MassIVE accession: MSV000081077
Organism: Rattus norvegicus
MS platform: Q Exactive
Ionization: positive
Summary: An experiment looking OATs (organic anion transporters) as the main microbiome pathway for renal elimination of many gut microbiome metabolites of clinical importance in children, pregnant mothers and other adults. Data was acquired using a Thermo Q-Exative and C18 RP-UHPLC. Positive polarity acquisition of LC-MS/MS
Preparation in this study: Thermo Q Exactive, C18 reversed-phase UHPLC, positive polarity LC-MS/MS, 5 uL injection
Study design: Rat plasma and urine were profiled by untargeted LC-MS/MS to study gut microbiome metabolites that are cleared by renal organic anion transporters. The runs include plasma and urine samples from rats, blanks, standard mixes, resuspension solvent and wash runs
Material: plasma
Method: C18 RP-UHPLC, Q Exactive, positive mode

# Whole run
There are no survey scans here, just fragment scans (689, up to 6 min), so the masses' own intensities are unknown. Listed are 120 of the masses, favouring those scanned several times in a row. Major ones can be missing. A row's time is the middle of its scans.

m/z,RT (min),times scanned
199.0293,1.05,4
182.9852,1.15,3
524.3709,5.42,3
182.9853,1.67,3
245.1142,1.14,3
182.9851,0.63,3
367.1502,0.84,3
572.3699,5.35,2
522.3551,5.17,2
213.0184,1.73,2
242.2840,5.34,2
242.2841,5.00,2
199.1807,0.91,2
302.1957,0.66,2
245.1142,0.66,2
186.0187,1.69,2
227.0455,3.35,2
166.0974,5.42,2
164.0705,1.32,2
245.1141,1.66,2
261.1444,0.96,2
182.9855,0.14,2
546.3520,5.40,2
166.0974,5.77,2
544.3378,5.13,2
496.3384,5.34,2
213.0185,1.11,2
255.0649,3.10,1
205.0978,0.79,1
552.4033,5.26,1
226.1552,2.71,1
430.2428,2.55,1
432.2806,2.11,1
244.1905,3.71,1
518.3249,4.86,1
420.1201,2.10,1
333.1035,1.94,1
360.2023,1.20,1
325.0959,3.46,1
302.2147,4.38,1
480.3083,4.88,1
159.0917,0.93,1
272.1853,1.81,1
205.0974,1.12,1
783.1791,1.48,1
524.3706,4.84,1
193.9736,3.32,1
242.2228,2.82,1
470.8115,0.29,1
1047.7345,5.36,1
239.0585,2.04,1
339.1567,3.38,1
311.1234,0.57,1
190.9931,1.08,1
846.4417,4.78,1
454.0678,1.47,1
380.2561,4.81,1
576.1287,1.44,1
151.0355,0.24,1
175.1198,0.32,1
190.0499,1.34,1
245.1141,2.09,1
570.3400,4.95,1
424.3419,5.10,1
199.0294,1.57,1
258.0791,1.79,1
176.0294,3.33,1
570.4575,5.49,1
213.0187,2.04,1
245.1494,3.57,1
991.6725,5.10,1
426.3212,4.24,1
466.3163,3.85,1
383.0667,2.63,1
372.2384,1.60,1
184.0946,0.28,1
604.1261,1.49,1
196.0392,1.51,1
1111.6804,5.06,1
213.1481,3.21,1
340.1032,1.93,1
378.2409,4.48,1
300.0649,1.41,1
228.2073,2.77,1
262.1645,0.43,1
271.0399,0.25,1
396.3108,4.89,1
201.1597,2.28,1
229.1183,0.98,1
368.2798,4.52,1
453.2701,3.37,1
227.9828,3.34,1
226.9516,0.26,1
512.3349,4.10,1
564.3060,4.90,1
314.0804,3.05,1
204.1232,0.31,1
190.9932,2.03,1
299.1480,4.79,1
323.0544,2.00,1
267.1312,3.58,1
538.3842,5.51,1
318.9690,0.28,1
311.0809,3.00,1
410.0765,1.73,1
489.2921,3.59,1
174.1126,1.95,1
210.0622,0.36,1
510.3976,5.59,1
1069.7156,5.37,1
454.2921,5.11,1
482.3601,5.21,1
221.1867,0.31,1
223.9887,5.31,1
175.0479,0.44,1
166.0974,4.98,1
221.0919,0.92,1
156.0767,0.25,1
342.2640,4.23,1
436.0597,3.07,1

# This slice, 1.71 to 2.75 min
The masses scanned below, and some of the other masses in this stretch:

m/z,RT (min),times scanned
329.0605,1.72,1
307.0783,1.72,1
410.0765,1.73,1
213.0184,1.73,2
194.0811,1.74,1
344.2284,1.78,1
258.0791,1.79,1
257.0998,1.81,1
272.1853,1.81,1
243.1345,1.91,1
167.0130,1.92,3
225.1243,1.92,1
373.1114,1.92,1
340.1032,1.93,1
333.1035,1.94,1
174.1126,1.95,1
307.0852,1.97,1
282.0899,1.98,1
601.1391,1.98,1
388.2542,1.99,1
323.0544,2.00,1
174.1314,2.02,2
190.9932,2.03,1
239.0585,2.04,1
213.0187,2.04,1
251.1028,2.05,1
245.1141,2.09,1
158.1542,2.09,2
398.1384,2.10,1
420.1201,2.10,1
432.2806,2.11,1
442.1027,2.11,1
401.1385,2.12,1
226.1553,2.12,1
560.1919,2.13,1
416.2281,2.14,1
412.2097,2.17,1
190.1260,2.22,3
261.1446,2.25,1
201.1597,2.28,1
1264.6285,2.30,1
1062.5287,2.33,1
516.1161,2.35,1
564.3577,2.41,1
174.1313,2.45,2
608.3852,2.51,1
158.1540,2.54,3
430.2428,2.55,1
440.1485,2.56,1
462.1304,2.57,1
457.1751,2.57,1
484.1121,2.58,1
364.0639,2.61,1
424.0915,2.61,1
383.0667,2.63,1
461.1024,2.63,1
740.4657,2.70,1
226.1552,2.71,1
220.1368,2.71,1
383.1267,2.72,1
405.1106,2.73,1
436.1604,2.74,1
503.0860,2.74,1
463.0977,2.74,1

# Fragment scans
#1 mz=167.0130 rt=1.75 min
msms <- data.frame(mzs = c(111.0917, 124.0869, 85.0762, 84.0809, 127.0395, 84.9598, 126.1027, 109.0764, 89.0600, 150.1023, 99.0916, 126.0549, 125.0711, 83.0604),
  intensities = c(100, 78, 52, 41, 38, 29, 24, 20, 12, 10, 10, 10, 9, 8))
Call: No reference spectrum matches. No formula scored well.

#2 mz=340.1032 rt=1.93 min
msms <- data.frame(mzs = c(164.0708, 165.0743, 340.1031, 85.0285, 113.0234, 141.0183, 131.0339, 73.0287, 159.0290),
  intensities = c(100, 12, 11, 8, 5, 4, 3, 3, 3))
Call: Ion C15H18NO8+, likely [M+H]+ of C15H17NO8; structure open. Class: Organooxygen compounds.
Candidates for C15H17NO8 [M+H]+, with the chance of each: 0.29 O=C1CCc2cc(OC3OC(C(=O)O)C(O)C(O)C3O)ccc2N1; 0.04 C=CC(=O)Nc1ccc(OC2OC(C(=O)O)C(O)C(O)C2O)cc1; 0.04 5-Hydroxy-6-methoxyindole glucuronide, COc1cc2[nH]ccc2cc1OC1OC(C(=O)O)C(O)C(O)C1O; 0.63 something else
Peaks: 85.0285 = C4H5O2+; 113.0234 = C5H5O3+; 141.0183 = C6H5O4+ loss of C9H13NO4; 164.0708 = C9H10NO2+ loss of C6H8O6; 340.1031 = precursor

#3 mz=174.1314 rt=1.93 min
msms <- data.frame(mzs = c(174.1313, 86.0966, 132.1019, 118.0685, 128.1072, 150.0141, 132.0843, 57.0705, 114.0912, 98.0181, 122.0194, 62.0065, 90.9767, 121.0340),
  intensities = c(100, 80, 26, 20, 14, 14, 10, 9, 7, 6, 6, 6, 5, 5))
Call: Ion C9H20NS+, likely [M+H]+ of C9H19NS; structure open. A better scan would help confirm this.
Peaks: 57.0705 = C4H9+ loss of C5H11NS; 62.0065 = CH4NS+ loss of C8H16; 86.0966 = C5H12N+ loss of C4H8S; 118.0685 = C5H12NS+ loss of C4H8; 132.0843 = C6H14NS+ loss of C3H6; 174.1313 = precursor

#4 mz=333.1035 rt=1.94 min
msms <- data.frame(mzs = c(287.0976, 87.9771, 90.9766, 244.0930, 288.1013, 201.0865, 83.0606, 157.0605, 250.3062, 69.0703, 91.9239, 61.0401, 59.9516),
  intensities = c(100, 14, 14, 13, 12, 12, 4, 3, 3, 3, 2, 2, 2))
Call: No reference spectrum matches. Tentative formulas, best first: C11H17N4O8+ 0.27. Neutral losses: CH2O2 to 287.0976.

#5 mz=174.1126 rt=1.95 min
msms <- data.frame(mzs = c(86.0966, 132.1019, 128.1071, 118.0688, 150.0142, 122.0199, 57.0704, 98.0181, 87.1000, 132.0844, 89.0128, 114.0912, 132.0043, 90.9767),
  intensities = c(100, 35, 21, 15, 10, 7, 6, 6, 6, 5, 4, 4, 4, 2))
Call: Ion C8H16NO3+, likely [M+H]+ of C8H15NO3; structure open. Class: Carboxylic acids and derivatives.
Candidates for C8H15NO3 [M+H]+, with the chance of each: 0.19 N-acetyl-l-leucine, CC(=O)NC(CC(C)C)C(=O)O; 0.12 N-Acetyl-allo-isoleucine, CCC(C)C(NC(C)=O)C(=O)O; 0.10 N-acetyl-d-norleucine, CCCCC(NC(C)=O)C(=O)O; 0.59 something else
Peaks: 57.0704 = C4H9+ loss of C4H7NO3; 86.0966 = C5H12N+ loss of C3H4O3; 128.1071 = C7H14NO+ loss of CH2O2; 132.1019 = C6H14NO2+ loss of C2H2O

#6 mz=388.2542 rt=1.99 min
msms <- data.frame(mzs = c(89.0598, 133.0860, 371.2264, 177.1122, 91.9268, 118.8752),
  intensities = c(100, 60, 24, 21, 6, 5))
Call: C16H34O9, seen as [M+NH4]+; assigned to Octaethylene glycol, OCCOCCOCCOCCOCCOCCOCCOCCO.
Candidates for C16H34O9 [M+NH4]+, with the chance of each: 0.90 Octaethylene glycol, OCCOCCOCCOCCOCCOCCOCCOCCO; 0.10 something else
Peaks: 89.0598 = C4H9O2+ (*CCOCCO); 133.0860 = C6H13O3+ (*CCOCCOCCO); 177.1122 = C8H17O4+ (*CCOCCOCCOCCO); 371.2264 = C16H35O9+ loss of NH3

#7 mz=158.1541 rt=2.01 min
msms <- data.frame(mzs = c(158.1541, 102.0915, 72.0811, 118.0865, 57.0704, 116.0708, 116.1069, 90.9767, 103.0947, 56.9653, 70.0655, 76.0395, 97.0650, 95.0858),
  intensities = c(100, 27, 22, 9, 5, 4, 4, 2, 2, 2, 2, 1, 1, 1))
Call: Ion formula C9H20NO+; adduct and structure open.
Peaks: 57.0704 = C4H9+ loss of C5H11NO; 70.0655 = C4H8N+ loss of C5H12O; 72.0811 = C4H10N+ loss of C5H10O; 95.0858 = C7H11+; 102.0915 = C5H12NO+ loss of C4H8; 116.1069 = C6H14NO+ loss of C3H6; 158.1541 = precursor

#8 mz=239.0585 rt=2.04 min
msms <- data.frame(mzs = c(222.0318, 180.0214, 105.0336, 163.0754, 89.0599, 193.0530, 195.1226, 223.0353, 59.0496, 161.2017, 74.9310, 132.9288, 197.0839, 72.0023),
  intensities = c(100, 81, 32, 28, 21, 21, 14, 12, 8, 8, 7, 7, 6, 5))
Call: Best ion formula, uncertain: C11H12ClN2O2+. This spectrum alone may not be enough to confirm it.
Candidates for C11H11ClN2O2 [M+H]+, with the chance of each: 0.17 NC(Cc1c[nH]c2cc(Cl)ccc12)C(=O)O; 0.06 NC(Cc1c[nH]c2c(Cl)cccc12)C(=O)O; 0.04 2-amino-3-(4-chloro-1H-indol-3-yl)propanoic acid, NC(Cc1c[nH]c2cccc(Cl)c12)C(=O)O; 0.03 5-chloro-dl-tryptophan, NC(Cc1c[nH]c2ccc(Cl)cc12)C(=O)O; 0.70 something else
Peaks: 59.0496 = C3H7O+ loss of C8H5ClN2O; 105.0336 = C7H5O+ loss of C4H7ClN2O; 163.0754 = C10H11O2+ loss of CHClN2; 180.0214 = C9H7ClNO+ loss of C2H5NO; 193.0530 = C10H10ClN2+ loss of CH2O2; 222.0318 = C11H9ClNO2+ loss of NH3

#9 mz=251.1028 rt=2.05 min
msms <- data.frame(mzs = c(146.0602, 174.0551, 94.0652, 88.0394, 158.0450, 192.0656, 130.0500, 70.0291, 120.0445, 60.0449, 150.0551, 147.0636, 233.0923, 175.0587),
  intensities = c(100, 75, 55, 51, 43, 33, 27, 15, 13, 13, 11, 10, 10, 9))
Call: Level 2: C12H14N2O4 | [M+H]+ | CC(=O)NC(CC(=O)c1ccccc1N)C(=O)O Isomers are not excluded.
Peaks: 60.0449 = C2H6NO+ loss of C10H9NO3; 70.0291 = C3H4NO+ loss of C9H11NO3; 88.0394 = C3H6NO2+ loss of C9H9NO2; 94.0652 = C6H8N+ (*c1ccccc1N); 120.0445 = C7H6NO+ (*C(=O)c1ccccc1N); 130.0500 = C5H8NO3+ (*CC(NC(C)=O)C(=O)O); 146.0602 = C9H8NO+ loss of C3H7NO3; 150.0551 = C8H8NO2+ loss of C4H7NO2; 158.0450 = C6H8NO4+ (*C(=O)CC(NC(C)=O)C(=O)O); 174.0551 = C10H8NO2+ loss of C2H7NO2; 192.0656 = C10H10NO3+ (*C(CC(=O)c1ccccc1N)C(=O)O); 233.0923 = C12H13N2O3+ loss of H2O

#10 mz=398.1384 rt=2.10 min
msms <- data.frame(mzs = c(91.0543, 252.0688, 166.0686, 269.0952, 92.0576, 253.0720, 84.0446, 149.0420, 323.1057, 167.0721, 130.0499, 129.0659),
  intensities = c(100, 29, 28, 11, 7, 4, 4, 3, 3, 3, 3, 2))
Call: Likely S-Benzylglutathione, NC(CCC(=O)NC(CSCc1ccccc1)C(=O)NCC(=O)O)C(=O)O or a close isomer (C17H23N3O6S, [M+H]+). Class: Carboxylic acids and derivatives.
Peaks: 91.0543 = C7H7+; 166.0686 = C9H12NS+; 252.0688 = C12H14NO3S+ loss of C5H10N2O3; 269.0952 = C12H17N2O3S+ loss of C5H7NO3

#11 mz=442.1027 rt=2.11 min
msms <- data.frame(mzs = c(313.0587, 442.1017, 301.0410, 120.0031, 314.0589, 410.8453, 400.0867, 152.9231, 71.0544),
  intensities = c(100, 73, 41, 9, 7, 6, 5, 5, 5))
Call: Elutes with scan 10, and together they fit one molecule, C17H23N3O6S, as [M+H]+ there and [M+2Na-H]+ here. Going by this scan only: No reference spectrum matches. Tentative formulas, best first: C24H16N3O6+ 0.24.

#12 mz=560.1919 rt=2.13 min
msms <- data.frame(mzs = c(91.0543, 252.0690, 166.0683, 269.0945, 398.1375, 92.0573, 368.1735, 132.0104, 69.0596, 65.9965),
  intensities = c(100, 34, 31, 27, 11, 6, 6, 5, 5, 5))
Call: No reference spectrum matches. No formula scored well. Neutral losses: C6H10O5 to 398.1375. Fragments with one fitting formula: 91.0543 C7H7+.

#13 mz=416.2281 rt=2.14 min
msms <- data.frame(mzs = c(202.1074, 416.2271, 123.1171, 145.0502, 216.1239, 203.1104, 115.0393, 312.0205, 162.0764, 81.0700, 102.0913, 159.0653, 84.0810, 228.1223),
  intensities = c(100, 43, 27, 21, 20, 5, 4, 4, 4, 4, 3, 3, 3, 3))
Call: Ion C20H34NO8+, likely [M+H]+ of C20H33NO8; structure open.
Candidates for C20H33NO8 [M+H]+, with the chance of each: 0.21 COC(=O)CCC(=O)OC1CC(C)(C)N(CCOC(=O)CCC(=O)O)C(C)(C)C1 (in silico); 0.79 something else
Peaks: 115.0393 = C5H7O3+; 123.1171 = C9H15+; 145.0502 = C6H9O4+; 162.0764 = C6H12NO4+; 202.1074 = C9H16NO4+; 216.1239 = C10H18NO4+; 416.2271 = precursor

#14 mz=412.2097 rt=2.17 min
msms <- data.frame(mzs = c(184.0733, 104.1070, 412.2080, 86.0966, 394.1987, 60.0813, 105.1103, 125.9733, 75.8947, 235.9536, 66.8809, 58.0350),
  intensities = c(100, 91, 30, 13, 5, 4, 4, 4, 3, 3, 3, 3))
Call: Tentatively the lipid LPC 9:1;O (C17H34NO8P, [M+H]+).
Peaks: 86.0966 = C5H12N+; 104.1070 = C5H14NO+; 184.0733 = C5H15NO4P+; 394.1987 = C17H33NO7P+ loss of H2O; 412.2080 = precursor

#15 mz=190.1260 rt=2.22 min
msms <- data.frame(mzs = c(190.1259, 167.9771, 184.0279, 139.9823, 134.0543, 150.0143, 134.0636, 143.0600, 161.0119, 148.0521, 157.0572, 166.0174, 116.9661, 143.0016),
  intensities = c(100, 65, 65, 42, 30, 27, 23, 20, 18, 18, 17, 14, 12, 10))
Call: Best ion formula, uncertain: C9H20NOS+. Some main peaks are unassigned, so the spectrum may be mixed.

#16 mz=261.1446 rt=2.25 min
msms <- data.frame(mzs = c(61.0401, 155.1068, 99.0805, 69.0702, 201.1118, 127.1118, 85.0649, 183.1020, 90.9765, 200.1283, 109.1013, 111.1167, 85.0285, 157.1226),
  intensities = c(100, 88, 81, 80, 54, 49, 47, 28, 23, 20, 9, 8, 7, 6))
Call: Ion C11H21N2O5+, likely [M+H]+ of C11H20N2O5; structure open.
Peaks: 69.0702 = C5H9+ loss of C6H12N2O5; 85.0285 = C4H5O2+ loss of C7H16N2O3; 85.0649 = C5H9O+ loss of C6H12N2O4; 99.0805 = C6H11O+ loss of C5H10N2O4; 109.1013 = C8H13+ loss of C3H8N2O5; 111.1167 = C8H15+ loss of C3H6N2O5; 127.1118 = C8H15O+ loss of C3H6N2O4; 155.1068 = C9H15O2+ loss of C2H6N2O3; 157.1226 = C9H17O2+ loss of C2H4N2O3; 183.1020 = C10H15O3+ loss of CH6N2O2; 200.1283 = C10H18NO3+ loss of CH3NO2; 201.1118 = C10H17O4+ loss of CH4N2O

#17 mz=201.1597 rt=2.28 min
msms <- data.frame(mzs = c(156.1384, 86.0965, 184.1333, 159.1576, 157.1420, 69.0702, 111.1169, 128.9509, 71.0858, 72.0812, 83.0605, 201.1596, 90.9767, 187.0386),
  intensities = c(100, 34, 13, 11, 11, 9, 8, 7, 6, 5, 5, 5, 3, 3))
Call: Ion C10H21N2O2+, likely [M+H]+ of C10H20N2O2; structure open.
Peaks: 69.0702 = C5H9+ loss of C5H12N2O2; 71.0858 = C5H11+ loss of C5H10N2O2; 72.0812 = C4H10N+ loss of C6H11NO2; 83.0605 = C4H7N2+ loss of C6H14O2; 86.0965 = C5H12N+ loss of C5H9NO2; 111.1169 = C8H15+ loss of C2H6N2O2; 156.1384 = C9H18NO+ loss of CH3NO; 184.1333 = C10H18NO2+ loss of NH3; 201.1596 = precursor

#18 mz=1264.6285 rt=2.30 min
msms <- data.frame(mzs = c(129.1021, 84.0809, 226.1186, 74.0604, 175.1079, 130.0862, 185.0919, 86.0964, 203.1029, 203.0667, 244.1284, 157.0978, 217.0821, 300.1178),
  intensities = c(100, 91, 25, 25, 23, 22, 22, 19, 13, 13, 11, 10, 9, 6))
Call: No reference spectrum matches. No formula scored well. Fragments with one fitting formula: 86.0964 C5H12N+, 84.0809 C5H10N+, 74.0604 C3H8NO+.

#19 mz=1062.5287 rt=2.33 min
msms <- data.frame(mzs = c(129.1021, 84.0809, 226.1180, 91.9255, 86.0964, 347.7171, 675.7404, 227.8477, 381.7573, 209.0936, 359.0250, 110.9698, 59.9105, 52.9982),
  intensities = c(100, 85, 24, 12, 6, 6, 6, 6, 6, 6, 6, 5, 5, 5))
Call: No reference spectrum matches. No formula scored well. Fragments with one fitting formula: 86.0964 C5H12N+, 84.0809 C5H10N+.

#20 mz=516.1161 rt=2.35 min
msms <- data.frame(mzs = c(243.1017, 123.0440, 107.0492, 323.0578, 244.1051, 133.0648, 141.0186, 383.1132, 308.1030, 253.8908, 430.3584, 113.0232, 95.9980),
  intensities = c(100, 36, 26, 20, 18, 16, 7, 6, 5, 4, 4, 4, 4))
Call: Ion C21H26NO12S+, likely [M+NH4]+ of C21H22O12S; structure open.
Peaks: 107.0492 = C7H7O+; 123.0440 = C7H7O2+; 133.0648 = C9H9O+; 141.0186 = C6H5O4+; 243.1017 = C15H15O3+; 323.0578 = C15H15O6S+ loss of C6H11NO6

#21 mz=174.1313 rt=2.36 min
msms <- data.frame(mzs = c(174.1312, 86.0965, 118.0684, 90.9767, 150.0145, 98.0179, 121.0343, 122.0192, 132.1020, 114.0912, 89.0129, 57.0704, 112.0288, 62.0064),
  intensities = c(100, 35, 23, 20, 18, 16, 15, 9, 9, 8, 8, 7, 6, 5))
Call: Best ion formula, uncertain: C9H20NS+. This spectrum alone may not be enough to confirm it.

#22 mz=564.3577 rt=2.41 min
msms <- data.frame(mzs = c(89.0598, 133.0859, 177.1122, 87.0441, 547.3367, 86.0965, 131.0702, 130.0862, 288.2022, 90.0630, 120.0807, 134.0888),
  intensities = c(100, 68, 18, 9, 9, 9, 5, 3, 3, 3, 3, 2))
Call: Ion formula C24H54NO13+; adduct and structure open. Class: Organooxygen compounds.
Peaks: 87.0441 = C4H7O2+; 89.0598 = C4H9O2+; 131.0702 = C6H11O3+; 133.0859 = C6H13O3+; 177.1122 = C8H17O4+

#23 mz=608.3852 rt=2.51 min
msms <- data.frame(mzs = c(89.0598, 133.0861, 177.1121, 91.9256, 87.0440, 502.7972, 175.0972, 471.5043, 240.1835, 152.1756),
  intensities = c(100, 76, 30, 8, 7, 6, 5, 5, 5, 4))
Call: C26H54O14, seen as [M+NH4]+; assigned to HO-PEG13-OH, OCCOCCOCCOCCOCCOCCOCCOCCOCCOCCOCCOCCOCCO. Class: Organooxygen compounds.
Candidates for C26H54O14 [M+NH4]+, with the chance of each: 0.96 HO-PEG13-OH, OCCOCCOCCOCCOCCOCCOCCOCCOCCOCCOCCOCCOCCO; 0.04 something else
Peaks: 87.0440 = C4H7O2+; 89.0598 = C4H9O2+ (*CCOCCO); 133.0861 = C6H13O3+ (*CCOCCOCCO); 175.0972 = C8H15O4+; 177.1121 = C8H17O4+ (*CCOCCOCCOCCO)

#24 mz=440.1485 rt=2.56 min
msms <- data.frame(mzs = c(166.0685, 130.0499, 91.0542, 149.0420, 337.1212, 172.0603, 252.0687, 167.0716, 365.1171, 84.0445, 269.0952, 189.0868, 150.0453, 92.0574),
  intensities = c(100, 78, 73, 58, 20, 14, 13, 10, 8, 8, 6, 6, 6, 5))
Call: Ion C19H26N3O7S+, likely [M+H]+ of C19H25N3O7S; structure open. Class: Carboxylic acids and derivatives.
Candidates for C19H25N3O7S [M+H]+, with the chance of each: 0.22 CC(=O)NC(CCC(=O)NC(CSCc1ccccc1)C(=O)NCC(=O)O)C(=O)O (in silico); 0.78 something else
Peaks: 84.0445 = C4H6NO+; 91.0542 = C7H7+; 130.0499 = C5H8NO3+; 149.0420 = C9H9S+; 166.0685 = C9H12NS+; 172.0603 = C7H10NO4+; 189.0868 = C7H13N2O4+; 252.0687 = C12H14NO3S+ loss of C7H12N2O4; 269.0952 = C12H17N2O3S+ loss of C7H9NO4; 337.1212 = C16H21N2O4S+ loss of C3H5NO3; 365.1171 = C17H21N2O5S+ loss of C2H5NO2

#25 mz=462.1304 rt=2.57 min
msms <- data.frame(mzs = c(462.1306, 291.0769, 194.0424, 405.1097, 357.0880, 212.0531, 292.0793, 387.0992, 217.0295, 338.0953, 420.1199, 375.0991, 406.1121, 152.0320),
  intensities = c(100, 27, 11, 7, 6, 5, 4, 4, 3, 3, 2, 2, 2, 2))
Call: Comes out with scan 24, and together they fit one molecule, C19H25N3O7S, as [M+H]+ there and [M+Na]+ here. That would make the ion C19H25N3NaO7S+.
Candidates for C19H25N3O7S [M+Na]+, with the chance of each: 0.22 CC(=O)NC(CCC(=O)NC(CSCc1ccccc1)C(=O)NCC(=O)O)C(=O)O (in silico); 0.78 something else
Peaks: 152.0320 = C5H7NNaO3+; 194.0424 = C7H9NNaO4+; 357.0880 = C16H18N2NaO4S+ loss of C3H7NO3; 375.0991 = C16H20N2NaO5S+ loss of C3H5NO2; 387.0992 = C17H20N2NaO5S+ loss of C2H5NO2; 420.1199 = C17H23N3NaO6S+ loss of C2H2O; 462.1306 = precursor

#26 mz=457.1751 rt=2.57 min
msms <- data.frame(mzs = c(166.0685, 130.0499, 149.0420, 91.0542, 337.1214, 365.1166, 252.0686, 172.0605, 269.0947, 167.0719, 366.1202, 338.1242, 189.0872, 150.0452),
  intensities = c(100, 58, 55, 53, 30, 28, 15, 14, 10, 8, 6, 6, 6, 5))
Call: Comes out with scan 24, and together they fit one molecule, C19H25N3O7S, as [M+H]+ there and [M+NH4]+ here. The ion is then C19H29N4O7S+.
Peaks: 91.0542 = C7H7+; 130.0499 = C5H8NO3+; 149.0420 = C9H9S+; 166.0685 = C9H12NS+; 172.0605 = C7H10NO4+; 189.0872 = C7H13N2O4+; 252.0686 = C12H14NO3S+; 269.0947 = C12H17N2O3S+ loss of C7H12N2O4; 337.1214 = C16H21N2O4S+ loss of C3H8N2O3; 365.1166 = C17H21N2O5S+ loss of C2H8N2O2

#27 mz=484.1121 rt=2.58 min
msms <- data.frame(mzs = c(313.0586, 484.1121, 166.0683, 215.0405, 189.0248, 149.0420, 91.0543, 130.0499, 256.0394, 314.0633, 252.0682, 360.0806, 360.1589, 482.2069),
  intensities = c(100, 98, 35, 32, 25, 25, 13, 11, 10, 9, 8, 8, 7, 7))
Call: Appears at about the same time as scan 24, and the two masses fit one molecule, C19H25N3O7S, as [M+H]+ there and [M+2Na-H]+ here. Without that clue: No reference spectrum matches. No formula scored well. Fragments with one fitting formula: 130.0499 C5H8NO3+, 91.0543 C7H7+.

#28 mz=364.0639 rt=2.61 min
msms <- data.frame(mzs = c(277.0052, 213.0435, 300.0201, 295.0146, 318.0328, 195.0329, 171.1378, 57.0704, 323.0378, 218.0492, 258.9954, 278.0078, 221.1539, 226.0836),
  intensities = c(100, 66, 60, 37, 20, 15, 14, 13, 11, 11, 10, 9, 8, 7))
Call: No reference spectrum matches. No formula scored well. Fragments with one fitting formula: 57.0704 C4H9+.

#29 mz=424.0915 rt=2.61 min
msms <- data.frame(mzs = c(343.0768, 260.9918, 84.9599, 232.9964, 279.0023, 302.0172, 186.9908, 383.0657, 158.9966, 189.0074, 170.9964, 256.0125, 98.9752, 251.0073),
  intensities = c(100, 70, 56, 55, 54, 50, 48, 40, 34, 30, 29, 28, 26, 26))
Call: Reads as calcium adduct ion (CaC14H25N2O8Cl+).

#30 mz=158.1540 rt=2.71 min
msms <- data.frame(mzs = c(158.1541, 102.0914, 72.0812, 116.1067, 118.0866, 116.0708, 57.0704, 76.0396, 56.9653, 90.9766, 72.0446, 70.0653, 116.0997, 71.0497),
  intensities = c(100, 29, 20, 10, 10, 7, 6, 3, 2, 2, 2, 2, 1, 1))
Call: Ion formula C9H20NO+; adduct and structure open.
Peaks: 57.0704 = C4H9+ loss of C5H11NO; 70.0653 = C4H8N+ loss of C5H12O; 71.0497 = C4H7O+ loss of C5H13N; 72.0446 = C3H6NO+ loss of C6H14; 72.0812 = C4H10N+ loss of C5H10O; 102.0914 = C5H12NO+ loss of C4H8; 116.1067 = C6H14NO+ loss of C3H6; 158.1541 = precursor

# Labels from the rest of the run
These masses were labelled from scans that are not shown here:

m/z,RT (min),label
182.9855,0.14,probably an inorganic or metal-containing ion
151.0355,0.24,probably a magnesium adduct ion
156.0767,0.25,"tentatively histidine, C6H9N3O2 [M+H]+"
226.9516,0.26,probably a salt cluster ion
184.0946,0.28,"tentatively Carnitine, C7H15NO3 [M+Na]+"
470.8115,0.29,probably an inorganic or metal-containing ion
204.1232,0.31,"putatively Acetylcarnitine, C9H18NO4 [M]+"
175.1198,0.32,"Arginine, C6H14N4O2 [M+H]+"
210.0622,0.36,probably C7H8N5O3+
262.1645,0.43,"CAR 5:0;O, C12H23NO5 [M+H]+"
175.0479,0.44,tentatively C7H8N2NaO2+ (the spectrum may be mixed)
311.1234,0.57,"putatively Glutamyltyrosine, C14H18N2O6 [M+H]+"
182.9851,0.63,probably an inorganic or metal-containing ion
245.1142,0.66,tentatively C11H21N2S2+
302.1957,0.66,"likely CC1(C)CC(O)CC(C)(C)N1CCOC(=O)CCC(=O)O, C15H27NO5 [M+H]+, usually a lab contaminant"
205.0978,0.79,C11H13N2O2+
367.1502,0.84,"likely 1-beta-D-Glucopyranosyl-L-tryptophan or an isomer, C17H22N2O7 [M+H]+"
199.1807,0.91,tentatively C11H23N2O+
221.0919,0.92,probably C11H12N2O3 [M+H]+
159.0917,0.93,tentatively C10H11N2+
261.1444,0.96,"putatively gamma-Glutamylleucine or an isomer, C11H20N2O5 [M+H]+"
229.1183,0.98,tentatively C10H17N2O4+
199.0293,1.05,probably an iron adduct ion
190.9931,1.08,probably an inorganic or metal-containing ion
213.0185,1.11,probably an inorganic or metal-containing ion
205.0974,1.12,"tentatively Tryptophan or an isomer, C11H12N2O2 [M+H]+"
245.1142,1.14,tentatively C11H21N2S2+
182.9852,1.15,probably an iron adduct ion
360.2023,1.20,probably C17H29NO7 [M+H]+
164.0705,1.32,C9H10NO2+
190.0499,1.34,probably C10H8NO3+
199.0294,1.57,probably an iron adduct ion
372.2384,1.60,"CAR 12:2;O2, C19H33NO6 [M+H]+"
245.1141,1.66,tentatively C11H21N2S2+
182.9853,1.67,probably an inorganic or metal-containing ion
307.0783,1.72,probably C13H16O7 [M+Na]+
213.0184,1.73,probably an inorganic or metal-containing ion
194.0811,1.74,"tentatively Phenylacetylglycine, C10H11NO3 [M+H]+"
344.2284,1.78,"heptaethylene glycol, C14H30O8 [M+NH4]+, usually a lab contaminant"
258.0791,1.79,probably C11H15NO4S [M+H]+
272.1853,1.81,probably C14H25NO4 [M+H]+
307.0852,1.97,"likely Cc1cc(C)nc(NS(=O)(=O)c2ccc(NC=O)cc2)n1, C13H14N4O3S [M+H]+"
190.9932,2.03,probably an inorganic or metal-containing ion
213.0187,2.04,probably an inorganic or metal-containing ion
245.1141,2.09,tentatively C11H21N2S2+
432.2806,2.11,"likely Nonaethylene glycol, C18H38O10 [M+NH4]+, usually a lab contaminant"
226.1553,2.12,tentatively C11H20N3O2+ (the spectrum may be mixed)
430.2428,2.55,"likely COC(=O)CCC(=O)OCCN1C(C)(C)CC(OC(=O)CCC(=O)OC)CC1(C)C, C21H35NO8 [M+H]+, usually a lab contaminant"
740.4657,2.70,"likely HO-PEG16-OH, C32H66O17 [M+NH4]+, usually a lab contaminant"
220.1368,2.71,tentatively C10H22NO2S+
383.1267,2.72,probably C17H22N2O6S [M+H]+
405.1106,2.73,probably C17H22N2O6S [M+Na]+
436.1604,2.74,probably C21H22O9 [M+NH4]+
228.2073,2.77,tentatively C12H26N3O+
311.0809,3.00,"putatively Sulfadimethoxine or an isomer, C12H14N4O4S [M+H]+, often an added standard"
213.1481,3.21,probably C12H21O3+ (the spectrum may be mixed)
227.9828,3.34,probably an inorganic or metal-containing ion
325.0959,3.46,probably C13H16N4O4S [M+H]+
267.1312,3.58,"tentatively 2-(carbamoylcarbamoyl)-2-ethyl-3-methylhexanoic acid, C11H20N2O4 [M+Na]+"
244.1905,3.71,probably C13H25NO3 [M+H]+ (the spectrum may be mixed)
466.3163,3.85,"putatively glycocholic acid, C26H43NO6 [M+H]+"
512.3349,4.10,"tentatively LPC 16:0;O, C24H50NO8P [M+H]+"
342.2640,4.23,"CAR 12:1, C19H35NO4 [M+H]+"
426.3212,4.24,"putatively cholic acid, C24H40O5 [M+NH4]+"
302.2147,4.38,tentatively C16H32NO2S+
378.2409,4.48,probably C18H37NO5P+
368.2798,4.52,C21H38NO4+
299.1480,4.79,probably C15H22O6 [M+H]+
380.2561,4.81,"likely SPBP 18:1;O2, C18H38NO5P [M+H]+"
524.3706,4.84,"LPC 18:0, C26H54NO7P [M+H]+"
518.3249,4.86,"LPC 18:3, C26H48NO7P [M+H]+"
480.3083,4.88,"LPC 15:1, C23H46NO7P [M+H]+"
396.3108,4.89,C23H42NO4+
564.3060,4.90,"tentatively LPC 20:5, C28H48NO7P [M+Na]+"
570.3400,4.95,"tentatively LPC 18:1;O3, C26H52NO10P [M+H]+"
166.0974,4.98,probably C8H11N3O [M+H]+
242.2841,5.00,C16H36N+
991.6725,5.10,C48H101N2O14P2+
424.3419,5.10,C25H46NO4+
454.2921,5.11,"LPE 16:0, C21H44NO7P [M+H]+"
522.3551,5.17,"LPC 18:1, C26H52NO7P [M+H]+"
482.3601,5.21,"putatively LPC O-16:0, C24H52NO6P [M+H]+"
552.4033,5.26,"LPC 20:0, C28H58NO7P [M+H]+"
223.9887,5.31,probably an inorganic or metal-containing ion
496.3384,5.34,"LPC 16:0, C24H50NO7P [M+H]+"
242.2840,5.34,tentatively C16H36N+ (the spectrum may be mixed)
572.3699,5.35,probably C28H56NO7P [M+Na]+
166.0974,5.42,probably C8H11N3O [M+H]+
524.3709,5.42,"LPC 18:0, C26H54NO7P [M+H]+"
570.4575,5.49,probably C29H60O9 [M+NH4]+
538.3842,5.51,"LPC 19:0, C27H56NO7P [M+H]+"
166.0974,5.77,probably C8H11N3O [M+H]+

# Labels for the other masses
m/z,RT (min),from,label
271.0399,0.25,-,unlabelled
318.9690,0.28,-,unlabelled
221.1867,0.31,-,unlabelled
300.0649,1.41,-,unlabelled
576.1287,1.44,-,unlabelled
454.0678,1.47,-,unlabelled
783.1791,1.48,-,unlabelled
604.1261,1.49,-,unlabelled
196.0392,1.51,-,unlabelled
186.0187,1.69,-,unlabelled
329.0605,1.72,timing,probably [M+2Na-H]+ of the molecule that gives 307.0783 (C13H16O7)
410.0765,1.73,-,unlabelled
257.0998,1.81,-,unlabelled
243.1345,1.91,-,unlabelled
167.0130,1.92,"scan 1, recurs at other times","unlabelled (perhaps background, or a peak's tail)"
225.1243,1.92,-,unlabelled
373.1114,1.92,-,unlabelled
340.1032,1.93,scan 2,probably C15H17NO8 [M+H]+
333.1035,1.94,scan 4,unlabelled
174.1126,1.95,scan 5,probably C8H15NO3 [M+H]+
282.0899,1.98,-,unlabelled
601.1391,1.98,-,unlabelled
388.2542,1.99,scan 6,"Octaethylene glycol, C16H34O9 [M+NH4]+, usually a lab contaminant"
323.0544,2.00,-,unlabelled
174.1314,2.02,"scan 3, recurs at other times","probably C9H19NS [M+H]+ (perhaps background, or a peak's tail)"
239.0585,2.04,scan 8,tentatively C11H12ClN2O2+
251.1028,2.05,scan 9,"putatively CC(=O)NC(CC(=O)c1ccccc1N)C(=O)O, C12H14N2O4 [M+H]+"
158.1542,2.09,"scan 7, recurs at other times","C9H20NO+ (perhaps background, or a peak's tail)"
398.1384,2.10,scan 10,"likely S-Benzylglutathione or an isomer, C17H23N3O6S [M+H]+"
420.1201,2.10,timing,probably [M+Na]+ of the molecule that gives 398.1384 (likely S-Benzylglutathione or an isomer)
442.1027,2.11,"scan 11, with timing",probably [M+2Na-H]+ of the molecule that gives 398.1384 (likely S-Benzylglutathione or an isomer)
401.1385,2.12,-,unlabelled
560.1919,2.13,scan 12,unlabelled
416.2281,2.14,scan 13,probably C20H33NO8 [M+H]+
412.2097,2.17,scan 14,"tentatively LPC 9:1;O, C17H34NO8P [M+H]+"
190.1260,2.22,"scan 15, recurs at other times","tentatively C9H20NOS+ (the spectrum may be mixed) (perhaps background, or a peak's tail)"
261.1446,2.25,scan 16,probably C11H20N2O5 [M+H]+
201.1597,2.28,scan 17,probably C10H20N2O2 [M+H]+
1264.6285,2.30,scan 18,unlabelled
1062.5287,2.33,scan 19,unlabelled
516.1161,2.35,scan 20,probably C21H22O12S [M+NH4]+
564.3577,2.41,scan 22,C24H54NO13+
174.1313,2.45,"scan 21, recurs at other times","tentatively C9H20NS+ (perhaps background, or a peak's tail)"
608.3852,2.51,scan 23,"HO-PEG13-OH, C26H54O14 [M+NH4]+, usually a lab contaminant"
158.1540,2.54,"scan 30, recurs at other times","C9H20NO+ (perhaps background, or a peak's tail)"
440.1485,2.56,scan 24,probably C19H25N3O7S [M+H]+
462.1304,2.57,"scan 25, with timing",probably [M+Na]+ of the molecule that gives 440.1485 (C19H25N3O7S)
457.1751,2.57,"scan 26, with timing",probably [M+NH4]+ of the molecule that gives 440.1485 (C19H25N3O7S)
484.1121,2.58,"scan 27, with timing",probably [M+2Na-H]+ of the molecule that gives 440.1485 (C19H25N3O7S)
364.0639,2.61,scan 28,unlabelled
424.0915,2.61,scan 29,probably a calcium adduct ion
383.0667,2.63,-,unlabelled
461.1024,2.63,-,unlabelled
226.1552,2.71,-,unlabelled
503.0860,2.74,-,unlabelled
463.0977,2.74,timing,probably [M+2Na-H]+ of the molecule that gives 436.1604 (C21H22O9)
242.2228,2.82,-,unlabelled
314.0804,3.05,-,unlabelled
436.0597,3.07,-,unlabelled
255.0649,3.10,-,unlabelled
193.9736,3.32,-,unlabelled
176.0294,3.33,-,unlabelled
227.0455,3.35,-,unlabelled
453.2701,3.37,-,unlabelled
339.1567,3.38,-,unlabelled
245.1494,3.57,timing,probably [M+H]+ of the molecule that gives 267.1312 (C11H20N2O4)
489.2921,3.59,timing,probably [2M+H]+ of the molecule that gives 267.1312 (C11H20N2O4)
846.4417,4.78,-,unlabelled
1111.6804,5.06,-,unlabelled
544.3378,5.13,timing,probably [M+Na]+ of the molecule that gives 522.3551 (LPC 18:1)
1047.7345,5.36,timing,probably [2M+H]+ of the molecule that gives 524.3709 (LPC 18:0)
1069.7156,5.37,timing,probably [2M+Na]+ of the molecule that gives 524.3709 (LPC 18:0)
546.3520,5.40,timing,probably [M+Na]+ of the molecule that gives 524.3709 (LPC 18:0)
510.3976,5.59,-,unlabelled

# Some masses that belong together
- At 1.72 min, 2 masses probably come from one molecule, C13H16O7: 307.0783 [M+Na]+ and 329.0605 [M+2Na-H]+.
- At 2.10 min, 3 masses probably come from one molecule, likely S-Benzylglutathione or an isomer (C17H23N3O6S): 398.1384 [M+H]+, 420.1201 [M+Na]+ and 442.1027 [M+2Na-H]+.
- At 2.56 min, 4 masses probably come from one molecule, C19H25N3O7S: 440.1485 [M+H]+, 462.1304 [M+Na]+, 457.1751 [M+NH4]+ and 484.1121 [M+2Na-H]+.
- At 2.74 min, 2 masses probably come from one molecule, C21H22O9: 436.1604 [M+NH4]+ and 463.0977 [M+2Na-H]+.
- At 3.58 min, 3 masses probably come from one molecule, tentatively 2-(carbamoylcarbamoyl)-2-ethyl-3-methylhexanoic acid (C11H20N2O4): 267.1312 [M+Na]+, 245.1494 [M+H]+ and 489.2921 [2M+H]+.
- At 5.17 min, 2 masses probably come from one molecule, LPC 18:1 (C26H52NO7P): 522.3551 [M+H]+ and 544.3378 [M+Na]+.
- At 5.42 min, 4 masses probably come from one molecule, LPC 18:0 (C26H54NO7P): 524.3709 [M+H]+, 546.3520 [M+Na]+, 1047.7345 [2M+H]+ and 1069.7156 [2M+Na]+.